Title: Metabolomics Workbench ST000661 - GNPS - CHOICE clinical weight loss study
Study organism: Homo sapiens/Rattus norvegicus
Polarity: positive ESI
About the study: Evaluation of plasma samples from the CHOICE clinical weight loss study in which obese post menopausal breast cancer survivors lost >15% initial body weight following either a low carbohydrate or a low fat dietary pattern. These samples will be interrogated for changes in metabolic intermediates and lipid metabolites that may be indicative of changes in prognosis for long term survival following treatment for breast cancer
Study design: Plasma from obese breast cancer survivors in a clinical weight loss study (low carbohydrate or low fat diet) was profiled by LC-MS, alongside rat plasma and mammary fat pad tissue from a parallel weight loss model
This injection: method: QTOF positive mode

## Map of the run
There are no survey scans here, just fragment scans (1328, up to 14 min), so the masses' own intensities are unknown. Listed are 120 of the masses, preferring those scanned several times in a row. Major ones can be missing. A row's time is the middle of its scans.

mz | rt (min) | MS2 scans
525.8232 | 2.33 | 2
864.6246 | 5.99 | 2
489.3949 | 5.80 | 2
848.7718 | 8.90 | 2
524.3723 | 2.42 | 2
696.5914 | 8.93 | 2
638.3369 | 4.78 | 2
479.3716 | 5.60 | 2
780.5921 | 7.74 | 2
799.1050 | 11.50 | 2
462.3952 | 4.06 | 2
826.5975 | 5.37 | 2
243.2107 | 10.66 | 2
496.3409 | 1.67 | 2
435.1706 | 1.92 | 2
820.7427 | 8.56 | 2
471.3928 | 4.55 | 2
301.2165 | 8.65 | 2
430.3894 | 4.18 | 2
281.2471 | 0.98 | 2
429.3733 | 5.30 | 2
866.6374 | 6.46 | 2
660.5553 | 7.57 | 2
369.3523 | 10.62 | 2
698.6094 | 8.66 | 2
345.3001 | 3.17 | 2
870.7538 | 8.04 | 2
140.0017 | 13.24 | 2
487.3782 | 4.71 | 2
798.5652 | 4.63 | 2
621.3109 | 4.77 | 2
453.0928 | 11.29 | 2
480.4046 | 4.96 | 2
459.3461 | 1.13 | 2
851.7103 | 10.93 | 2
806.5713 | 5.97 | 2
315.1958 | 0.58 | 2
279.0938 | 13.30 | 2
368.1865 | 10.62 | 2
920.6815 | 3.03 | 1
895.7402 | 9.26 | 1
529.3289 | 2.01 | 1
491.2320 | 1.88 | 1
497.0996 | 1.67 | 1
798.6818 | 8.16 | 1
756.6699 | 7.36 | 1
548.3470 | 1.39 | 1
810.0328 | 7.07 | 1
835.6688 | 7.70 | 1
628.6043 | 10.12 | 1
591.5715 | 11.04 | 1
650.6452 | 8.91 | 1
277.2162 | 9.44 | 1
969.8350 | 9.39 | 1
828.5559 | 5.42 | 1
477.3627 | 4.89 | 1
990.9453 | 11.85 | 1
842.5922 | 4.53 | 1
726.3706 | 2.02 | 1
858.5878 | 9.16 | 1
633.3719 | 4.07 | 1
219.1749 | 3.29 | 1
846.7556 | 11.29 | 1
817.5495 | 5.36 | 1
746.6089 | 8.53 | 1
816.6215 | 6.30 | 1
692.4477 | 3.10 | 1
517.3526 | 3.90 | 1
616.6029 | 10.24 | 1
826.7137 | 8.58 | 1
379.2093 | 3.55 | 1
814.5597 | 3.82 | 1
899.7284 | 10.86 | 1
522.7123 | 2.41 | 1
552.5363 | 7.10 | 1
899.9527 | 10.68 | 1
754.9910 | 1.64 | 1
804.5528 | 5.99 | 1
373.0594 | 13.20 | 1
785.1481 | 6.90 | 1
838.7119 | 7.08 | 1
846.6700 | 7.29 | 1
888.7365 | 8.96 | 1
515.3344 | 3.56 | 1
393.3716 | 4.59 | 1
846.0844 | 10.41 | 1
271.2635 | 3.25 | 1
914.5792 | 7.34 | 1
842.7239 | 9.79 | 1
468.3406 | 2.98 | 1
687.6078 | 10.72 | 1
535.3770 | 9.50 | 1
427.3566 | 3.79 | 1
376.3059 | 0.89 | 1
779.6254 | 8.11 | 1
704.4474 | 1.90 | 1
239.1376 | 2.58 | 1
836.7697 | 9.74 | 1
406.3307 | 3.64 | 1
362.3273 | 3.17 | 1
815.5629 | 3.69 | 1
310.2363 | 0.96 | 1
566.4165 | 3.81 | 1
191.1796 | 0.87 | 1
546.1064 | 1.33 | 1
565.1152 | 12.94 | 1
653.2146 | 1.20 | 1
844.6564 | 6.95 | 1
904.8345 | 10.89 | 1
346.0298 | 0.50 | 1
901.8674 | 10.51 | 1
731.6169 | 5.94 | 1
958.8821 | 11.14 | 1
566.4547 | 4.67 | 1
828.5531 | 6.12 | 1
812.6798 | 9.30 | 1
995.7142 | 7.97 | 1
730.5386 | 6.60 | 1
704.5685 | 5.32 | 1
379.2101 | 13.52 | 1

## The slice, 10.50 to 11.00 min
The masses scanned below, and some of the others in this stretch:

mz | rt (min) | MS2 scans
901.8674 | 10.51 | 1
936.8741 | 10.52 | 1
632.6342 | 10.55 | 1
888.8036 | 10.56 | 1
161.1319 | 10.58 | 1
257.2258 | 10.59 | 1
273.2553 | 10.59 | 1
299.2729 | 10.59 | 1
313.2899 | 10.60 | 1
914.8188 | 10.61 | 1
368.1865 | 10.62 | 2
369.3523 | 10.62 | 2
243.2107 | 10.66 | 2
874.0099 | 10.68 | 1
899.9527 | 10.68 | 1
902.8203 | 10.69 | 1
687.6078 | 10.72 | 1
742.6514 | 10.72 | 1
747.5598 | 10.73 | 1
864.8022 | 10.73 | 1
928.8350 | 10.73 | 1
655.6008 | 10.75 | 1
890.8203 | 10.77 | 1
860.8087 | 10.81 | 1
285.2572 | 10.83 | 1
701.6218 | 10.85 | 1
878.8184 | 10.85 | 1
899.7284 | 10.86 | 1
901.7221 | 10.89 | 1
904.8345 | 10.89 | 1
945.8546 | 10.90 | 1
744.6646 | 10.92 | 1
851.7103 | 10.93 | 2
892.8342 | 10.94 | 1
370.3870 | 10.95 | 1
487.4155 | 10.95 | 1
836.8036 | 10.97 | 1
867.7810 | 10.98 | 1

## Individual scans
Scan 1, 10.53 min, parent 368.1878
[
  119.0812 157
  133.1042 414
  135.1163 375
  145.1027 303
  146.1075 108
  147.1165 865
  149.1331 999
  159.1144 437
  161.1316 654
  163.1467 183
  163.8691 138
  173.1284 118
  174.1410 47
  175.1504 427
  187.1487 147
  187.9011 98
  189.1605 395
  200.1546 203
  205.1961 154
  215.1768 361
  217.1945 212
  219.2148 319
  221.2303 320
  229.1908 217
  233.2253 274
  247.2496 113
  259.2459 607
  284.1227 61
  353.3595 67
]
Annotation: Ion formula probably C22H26NO4+. A better scan would help confirm this.

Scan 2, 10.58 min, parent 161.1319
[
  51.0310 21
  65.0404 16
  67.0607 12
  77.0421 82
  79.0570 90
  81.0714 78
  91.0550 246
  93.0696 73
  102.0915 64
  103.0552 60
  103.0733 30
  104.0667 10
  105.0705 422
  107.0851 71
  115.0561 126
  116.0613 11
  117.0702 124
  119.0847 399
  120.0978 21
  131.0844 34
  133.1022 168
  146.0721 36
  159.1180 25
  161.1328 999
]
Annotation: Composition C12H17+; not identified further. Confidence 1.00.
Peak assignments: 161.1328 C12H17+ precursor; 133.1022 C10H13+ loss of C2H4; 119.0847 C9H11+ loss of C3H6; 117.0702 C9H9+ loss of C3H8; 107.0851 C8H11+ loss of C4H6; 105.0705 C8H9+ loss of C4H8; 103.0552 C8H7+ loss of C4H10; 93.0696 C7H9+ loss of C5H8; 91.0550 C7H7+ loss of C5H10

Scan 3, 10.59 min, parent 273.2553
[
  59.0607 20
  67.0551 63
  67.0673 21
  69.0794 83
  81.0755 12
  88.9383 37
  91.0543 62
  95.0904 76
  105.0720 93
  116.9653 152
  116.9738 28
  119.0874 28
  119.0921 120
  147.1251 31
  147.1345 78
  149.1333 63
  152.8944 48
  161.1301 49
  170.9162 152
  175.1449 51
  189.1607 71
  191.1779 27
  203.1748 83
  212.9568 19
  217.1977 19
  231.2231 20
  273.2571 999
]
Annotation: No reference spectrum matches. Formula: undetermined. Fragments with one fitting formula: 67.0551 C5H7+, 59.0607 C2H7N2+.

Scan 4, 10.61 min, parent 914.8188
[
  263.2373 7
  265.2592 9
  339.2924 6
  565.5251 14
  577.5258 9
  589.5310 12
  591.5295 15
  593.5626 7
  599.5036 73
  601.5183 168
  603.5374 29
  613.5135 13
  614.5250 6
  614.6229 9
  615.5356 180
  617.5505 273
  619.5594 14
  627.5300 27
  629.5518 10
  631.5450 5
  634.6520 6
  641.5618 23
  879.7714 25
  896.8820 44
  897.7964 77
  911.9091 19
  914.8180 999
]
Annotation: triacylglycerol; TG 55:4; C58H104O6; [M+NH4]+.
Peak assignments: 914.8180 C58H108NO6+ precursor; 897.7964 C58H105O6+ loss of NH3; 617.5505 C40H73O4+; 615.5356 C40H71O4+; 603.5374 C39H71O4+; 601.5183 C39H69O4+; 599.5036 C39H67O4+

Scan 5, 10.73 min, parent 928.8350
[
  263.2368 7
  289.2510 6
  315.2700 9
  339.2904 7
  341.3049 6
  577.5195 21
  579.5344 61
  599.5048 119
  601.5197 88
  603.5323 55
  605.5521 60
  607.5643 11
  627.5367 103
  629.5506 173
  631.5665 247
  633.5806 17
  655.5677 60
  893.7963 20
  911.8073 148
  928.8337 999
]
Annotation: triacylglycerol; TG 56:4; C59H106O6; [M+NH4]+.
Peak assignments: 928.8337 C59H110NO6+ precursor; 911.8073 C59H107O6+ loss of NH3; 893.7963 C59H105O5+ loss of H2O + NH3; 655.5677 C43H75O4+; 633.5806 C41H77O4+; 631.5665 C41H75O4+; 629.5506 C41H73O4+; 627.5367 C41H71O4+; 607.5643 C39H75O4+; 605.5521 C39H73O4+; 603.5323 C39H71O4+; 601.5197 C39H69O4+; 599.5048 C39H67O4+; 579.5344 C37H71O4+; 577.5195 C37H69O4+

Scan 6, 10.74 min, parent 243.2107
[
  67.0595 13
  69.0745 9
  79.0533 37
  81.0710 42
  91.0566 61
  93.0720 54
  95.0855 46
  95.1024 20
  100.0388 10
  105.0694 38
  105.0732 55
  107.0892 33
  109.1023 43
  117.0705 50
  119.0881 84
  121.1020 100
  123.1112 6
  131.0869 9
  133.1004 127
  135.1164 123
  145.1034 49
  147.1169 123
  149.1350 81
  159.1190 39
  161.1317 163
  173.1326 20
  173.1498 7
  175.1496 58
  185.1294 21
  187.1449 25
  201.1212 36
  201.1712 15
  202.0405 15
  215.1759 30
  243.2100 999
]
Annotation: Composition C18H27+; not identified further. Confidence 0.92.
Peak assignments: 243.2100 C18H27+ precursor; 173.1326 C13H17+ loss of C5H10; 161.1317 C12H17+ loss of C6H10; 147.1169 C11H15+ loss of C7H12; 135.1164 C10H15+; 133.1004 C10H13+; 121.1020 C9H13+; 117.0705 C9H9+; 105.0694 C8H9+; 95.0855 C7H11+; 79.0533 C6H7+

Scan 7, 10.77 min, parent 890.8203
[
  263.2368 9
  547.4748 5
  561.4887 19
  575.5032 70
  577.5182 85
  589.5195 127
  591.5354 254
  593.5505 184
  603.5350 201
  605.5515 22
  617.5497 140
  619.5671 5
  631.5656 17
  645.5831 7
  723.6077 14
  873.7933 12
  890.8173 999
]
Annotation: [M+NH4]+ of TG 53:2, C56H104O6 (rule-based lipid annotation).
Peak assignments: 890.8173 C56H108NO6+ precursor; 873.7933 C56H105O6+ loss of NH3; 631.5656 C41H75O4+; 617.5497 C40H73O4+; 605.5515 C39H73O4+; 603.5350 C39H71O4+; 593.5505 C38H73O4+; 591.5354 C38H71O4+; 589.5195 C38H69O4+; 577.5182 C37H69O4+; 575.5032 C37H67O4+; 561.4887 C36H65O4+

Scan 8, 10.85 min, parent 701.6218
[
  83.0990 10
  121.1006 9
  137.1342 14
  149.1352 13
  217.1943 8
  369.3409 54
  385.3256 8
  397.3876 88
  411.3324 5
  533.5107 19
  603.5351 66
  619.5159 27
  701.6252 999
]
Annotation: Ion formula probably C49H81O2+. Another ion of the same compound would help confirm this.

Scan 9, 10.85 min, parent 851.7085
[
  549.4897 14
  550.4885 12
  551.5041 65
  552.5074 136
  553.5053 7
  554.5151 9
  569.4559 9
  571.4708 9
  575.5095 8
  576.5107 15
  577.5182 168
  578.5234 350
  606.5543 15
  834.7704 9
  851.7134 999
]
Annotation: Ion formula probably C53H96NaO6+.
Peak assignments: 851.7134 C53H96NaO6+ precursor; 549.4897 C35H65O4+

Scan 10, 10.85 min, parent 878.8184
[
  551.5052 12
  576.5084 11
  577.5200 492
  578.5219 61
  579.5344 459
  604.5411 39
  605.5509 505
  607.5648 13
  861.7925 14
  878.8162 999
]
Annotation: Level 3: TG 52:1 | C55H104O6 | [M+NH4]+. Only the total of carbons and double bonds is known.
Peak assignments: 878.8162 C55H108NO6+ precursor; 605.5509 C39H73O4+; 579.5344 C37H71O4+; 577.5200 C37H69O4+

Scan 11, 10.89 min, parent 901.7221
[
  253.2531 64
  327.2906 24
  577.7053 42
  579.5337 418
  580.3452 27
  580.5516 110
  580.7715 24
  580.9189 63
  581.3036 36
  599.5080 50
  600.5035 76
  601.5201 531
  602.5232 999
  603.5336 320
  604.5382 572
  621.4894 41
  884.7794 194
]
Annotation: Ion formula probably C57H98NaO6+.
Peak assignments: 253.2531 C17H33O+

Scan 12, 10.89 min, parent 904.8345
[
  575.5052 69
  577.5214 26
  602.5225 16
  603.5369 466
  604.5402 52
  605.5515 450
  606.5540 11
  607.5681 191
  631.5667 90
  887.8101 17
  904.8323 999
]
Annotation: Level 3: TG 54:2 | C57H106O6 | [M+NH4]+. Only the total of carbons and double bonds is known.
Peak assignments: 904.8323 C57H110NO6+ precursor; 631.5667 C41H75O4+; 607.5681 C39H75O4+; 605.5515 C39H73O4+; 603.5369 C39H71O4+; 577.5214 C37H69O4+; 575.5052 C37H67O4+

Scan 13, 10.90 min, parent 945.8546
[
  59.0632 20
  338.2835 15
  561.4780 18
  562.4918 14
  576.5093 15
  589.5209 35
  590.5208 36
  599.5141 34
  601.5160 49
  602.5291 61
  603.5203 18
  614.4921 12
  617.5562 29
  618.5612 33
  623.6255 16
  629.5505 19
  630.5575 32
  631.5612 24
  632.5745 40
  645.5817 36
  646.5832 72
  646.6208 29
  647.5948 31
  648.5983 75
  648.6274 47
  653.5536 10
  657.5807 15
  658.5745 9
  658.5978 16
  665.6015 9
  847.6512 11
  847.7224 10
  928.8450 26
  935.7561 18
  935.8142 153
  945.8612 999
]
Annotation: Ion formula probably C59H113N2O6+. Another ion of the same compound would help confirm this. Confidence 0.80.
Peak assignments: 945.8612 C59H113N2O6+ precursor; 658.5978 C39H80NO6+; 658.5745 C42H76NO4+; 648.6274 C42H82NO3+; 632.5745 C41H76O4+•; 631.5612 C36H75N2O6+; 623.6255 C43H79N2+; 618.5612 C40H74O4+•; 603.5203 C38H69NO4+•; 602.5291 C39H70O4+•; 589.5209 C38H69O4+; 561.4780 C35H63NO4+•; 338.2835 C24H36N+

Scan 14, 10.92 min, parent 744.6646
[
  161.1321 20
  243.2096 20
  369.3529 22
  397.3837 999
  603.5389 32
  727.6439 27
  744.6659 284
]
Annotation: Tentatively CCC=CCC=CCC=CCC=CCC=CCCCCCC(=O)OC1CCC2(C)C(=CCC3C2CCC2(C)C(C(C)CCC(CC)C(C)C)CCC32)C1 or a related isomer (C51H82O2, [M+NH4]+). Confidence 0.55.
Peak assignments: 744.6659 C51H86NO2+ precursor; 397.3837 C29H49+

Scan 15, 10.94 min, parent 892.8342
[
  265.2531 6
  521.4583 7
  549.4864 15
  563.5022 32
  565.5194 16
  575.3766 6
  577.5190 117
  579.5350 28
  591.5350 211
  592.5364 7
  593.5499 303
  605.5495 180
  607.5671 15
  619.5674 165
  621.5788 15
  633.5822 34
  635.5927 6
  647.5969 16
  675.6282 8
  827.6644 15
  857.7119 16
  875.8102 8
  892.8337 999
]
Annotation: triacylglycerol; TG 53:1; C56H106O6; [M+NH4]+. Only the total of carbons and double bonds is known.
Peak assignments: 892.8337 C56H110NO6+ precursor; 647.5969 C42H79O4+; 633.5822 C41H77O4+; 621.5788 C40H77O4+; 619.5674 C40H75O4+; 607.5671 C39H75O4+; 605.5495 C39H73O4+; 593.5499 C38H73O4+; 591.5350 C38H71O4+; 579.5350 C37H71O4+; 577.5190 C37H69O4+; 565.5194 C36H69O4+; 563.5022 C36H67O4+; 549.4864 C35H65O4+

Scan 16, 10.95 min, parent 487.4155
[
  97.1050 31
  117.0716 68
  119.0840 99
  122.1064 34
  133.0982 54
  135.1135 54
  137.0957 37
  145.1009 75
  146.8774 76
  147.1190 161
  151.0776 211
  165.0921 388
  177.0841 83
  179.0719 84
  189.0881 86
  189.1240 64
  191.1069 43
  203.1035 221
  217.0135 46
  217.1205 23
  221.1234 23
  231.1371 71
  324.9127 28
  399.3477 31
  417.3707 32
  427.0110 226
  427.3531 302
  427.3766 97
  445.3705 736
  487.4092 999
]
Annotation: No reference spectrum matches. Formula: undetermined. Fragments with one fitting formula: 165.0921 C10H13O2+, 145.1009 C11H13+.

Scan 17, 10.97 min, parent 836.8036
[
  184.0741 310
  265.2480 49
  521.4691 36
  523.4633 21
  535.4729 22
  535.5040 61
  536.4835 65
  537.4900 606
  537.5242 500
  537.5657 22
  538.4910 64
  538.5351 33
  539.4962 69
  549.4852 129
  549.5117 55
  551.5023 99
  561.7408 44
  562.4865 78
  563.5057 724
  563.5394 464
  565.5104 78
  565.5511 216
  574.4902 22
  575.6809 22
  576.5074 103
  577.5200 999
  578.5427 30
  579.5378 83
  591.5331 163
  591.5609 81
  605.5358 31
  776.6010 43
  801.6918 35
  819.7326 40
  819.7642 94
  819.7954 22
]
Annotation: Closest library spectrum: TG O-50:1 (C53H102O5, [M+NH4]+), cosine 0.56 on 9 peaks; too weak to name it. Formula: undetermined.

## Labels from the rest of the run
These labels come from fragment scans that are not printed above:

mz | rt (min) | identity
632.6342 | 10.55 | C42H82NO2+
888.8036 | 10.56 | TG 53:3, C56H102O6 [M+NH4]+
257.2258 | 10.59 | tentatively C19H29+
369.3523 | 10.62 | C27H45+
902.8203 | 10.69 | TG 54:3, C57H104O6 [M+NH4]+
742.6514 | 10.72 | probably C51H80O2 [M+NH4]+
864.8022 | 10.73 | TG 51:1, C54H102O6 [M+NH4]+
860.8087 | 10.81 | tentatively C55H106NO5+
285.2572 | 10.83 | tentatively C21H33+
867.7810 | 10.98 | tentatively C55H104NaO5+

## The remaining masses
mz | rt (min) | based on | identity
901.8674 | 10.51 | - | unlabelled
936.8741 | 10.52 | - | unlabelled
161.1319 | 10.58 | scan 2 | C12H17+
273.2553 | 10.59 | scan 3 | unlabelled
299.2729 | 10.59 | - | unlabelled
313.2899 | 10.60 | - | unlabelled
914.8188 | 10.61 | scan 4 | TG 55:4, C58H104O6 [M+NH4]+
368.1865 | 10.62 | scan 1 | tentatively C22H26NO4+
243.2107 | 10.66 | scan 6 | C18H27+
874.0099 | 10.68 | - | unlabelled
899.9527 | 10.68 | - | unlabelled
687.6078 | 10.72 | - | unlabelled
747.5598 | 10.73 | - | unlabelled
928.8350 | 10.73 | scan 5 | TG 56:4, C59H106O6 [M+NH4]+
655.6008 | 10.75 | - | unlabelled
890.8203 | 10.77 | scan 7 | TG 53:2, C56H104O6 [M+NH4]+
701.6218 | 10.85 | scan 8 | tentatively C49H81O2+
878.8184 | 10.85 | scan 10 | TG 52:1, C55H104O6 [M+NH4]+
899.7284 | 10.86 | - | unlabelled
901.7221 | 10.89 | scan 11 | tentatively C57H98NaO6+
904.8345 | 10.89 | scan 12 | TG 54:2, C57H106O6 [M+NH4]+
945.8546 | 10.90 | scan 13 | tentatively C59H113N2O6+
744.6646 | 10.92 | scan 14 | tentatively CCC=CCC=CCC=CCC=CCC=CCCCCCC(=O)OC1CCC2(C)C(=CCC3C2CCC2(C)C(C(C)CCC(CC)C(C)C)CCC32)C1 or an isomer, C51H82O2 [M+NH4]+
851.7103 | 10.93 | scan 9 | tentatively C53H96NaO6+
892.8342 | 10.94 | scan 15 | TG 53:1, C56H106O6 [M+NH4]+
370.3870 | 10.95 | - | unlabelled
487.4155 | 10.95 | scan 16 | unlabelled
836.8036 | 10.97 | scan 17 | unlabelled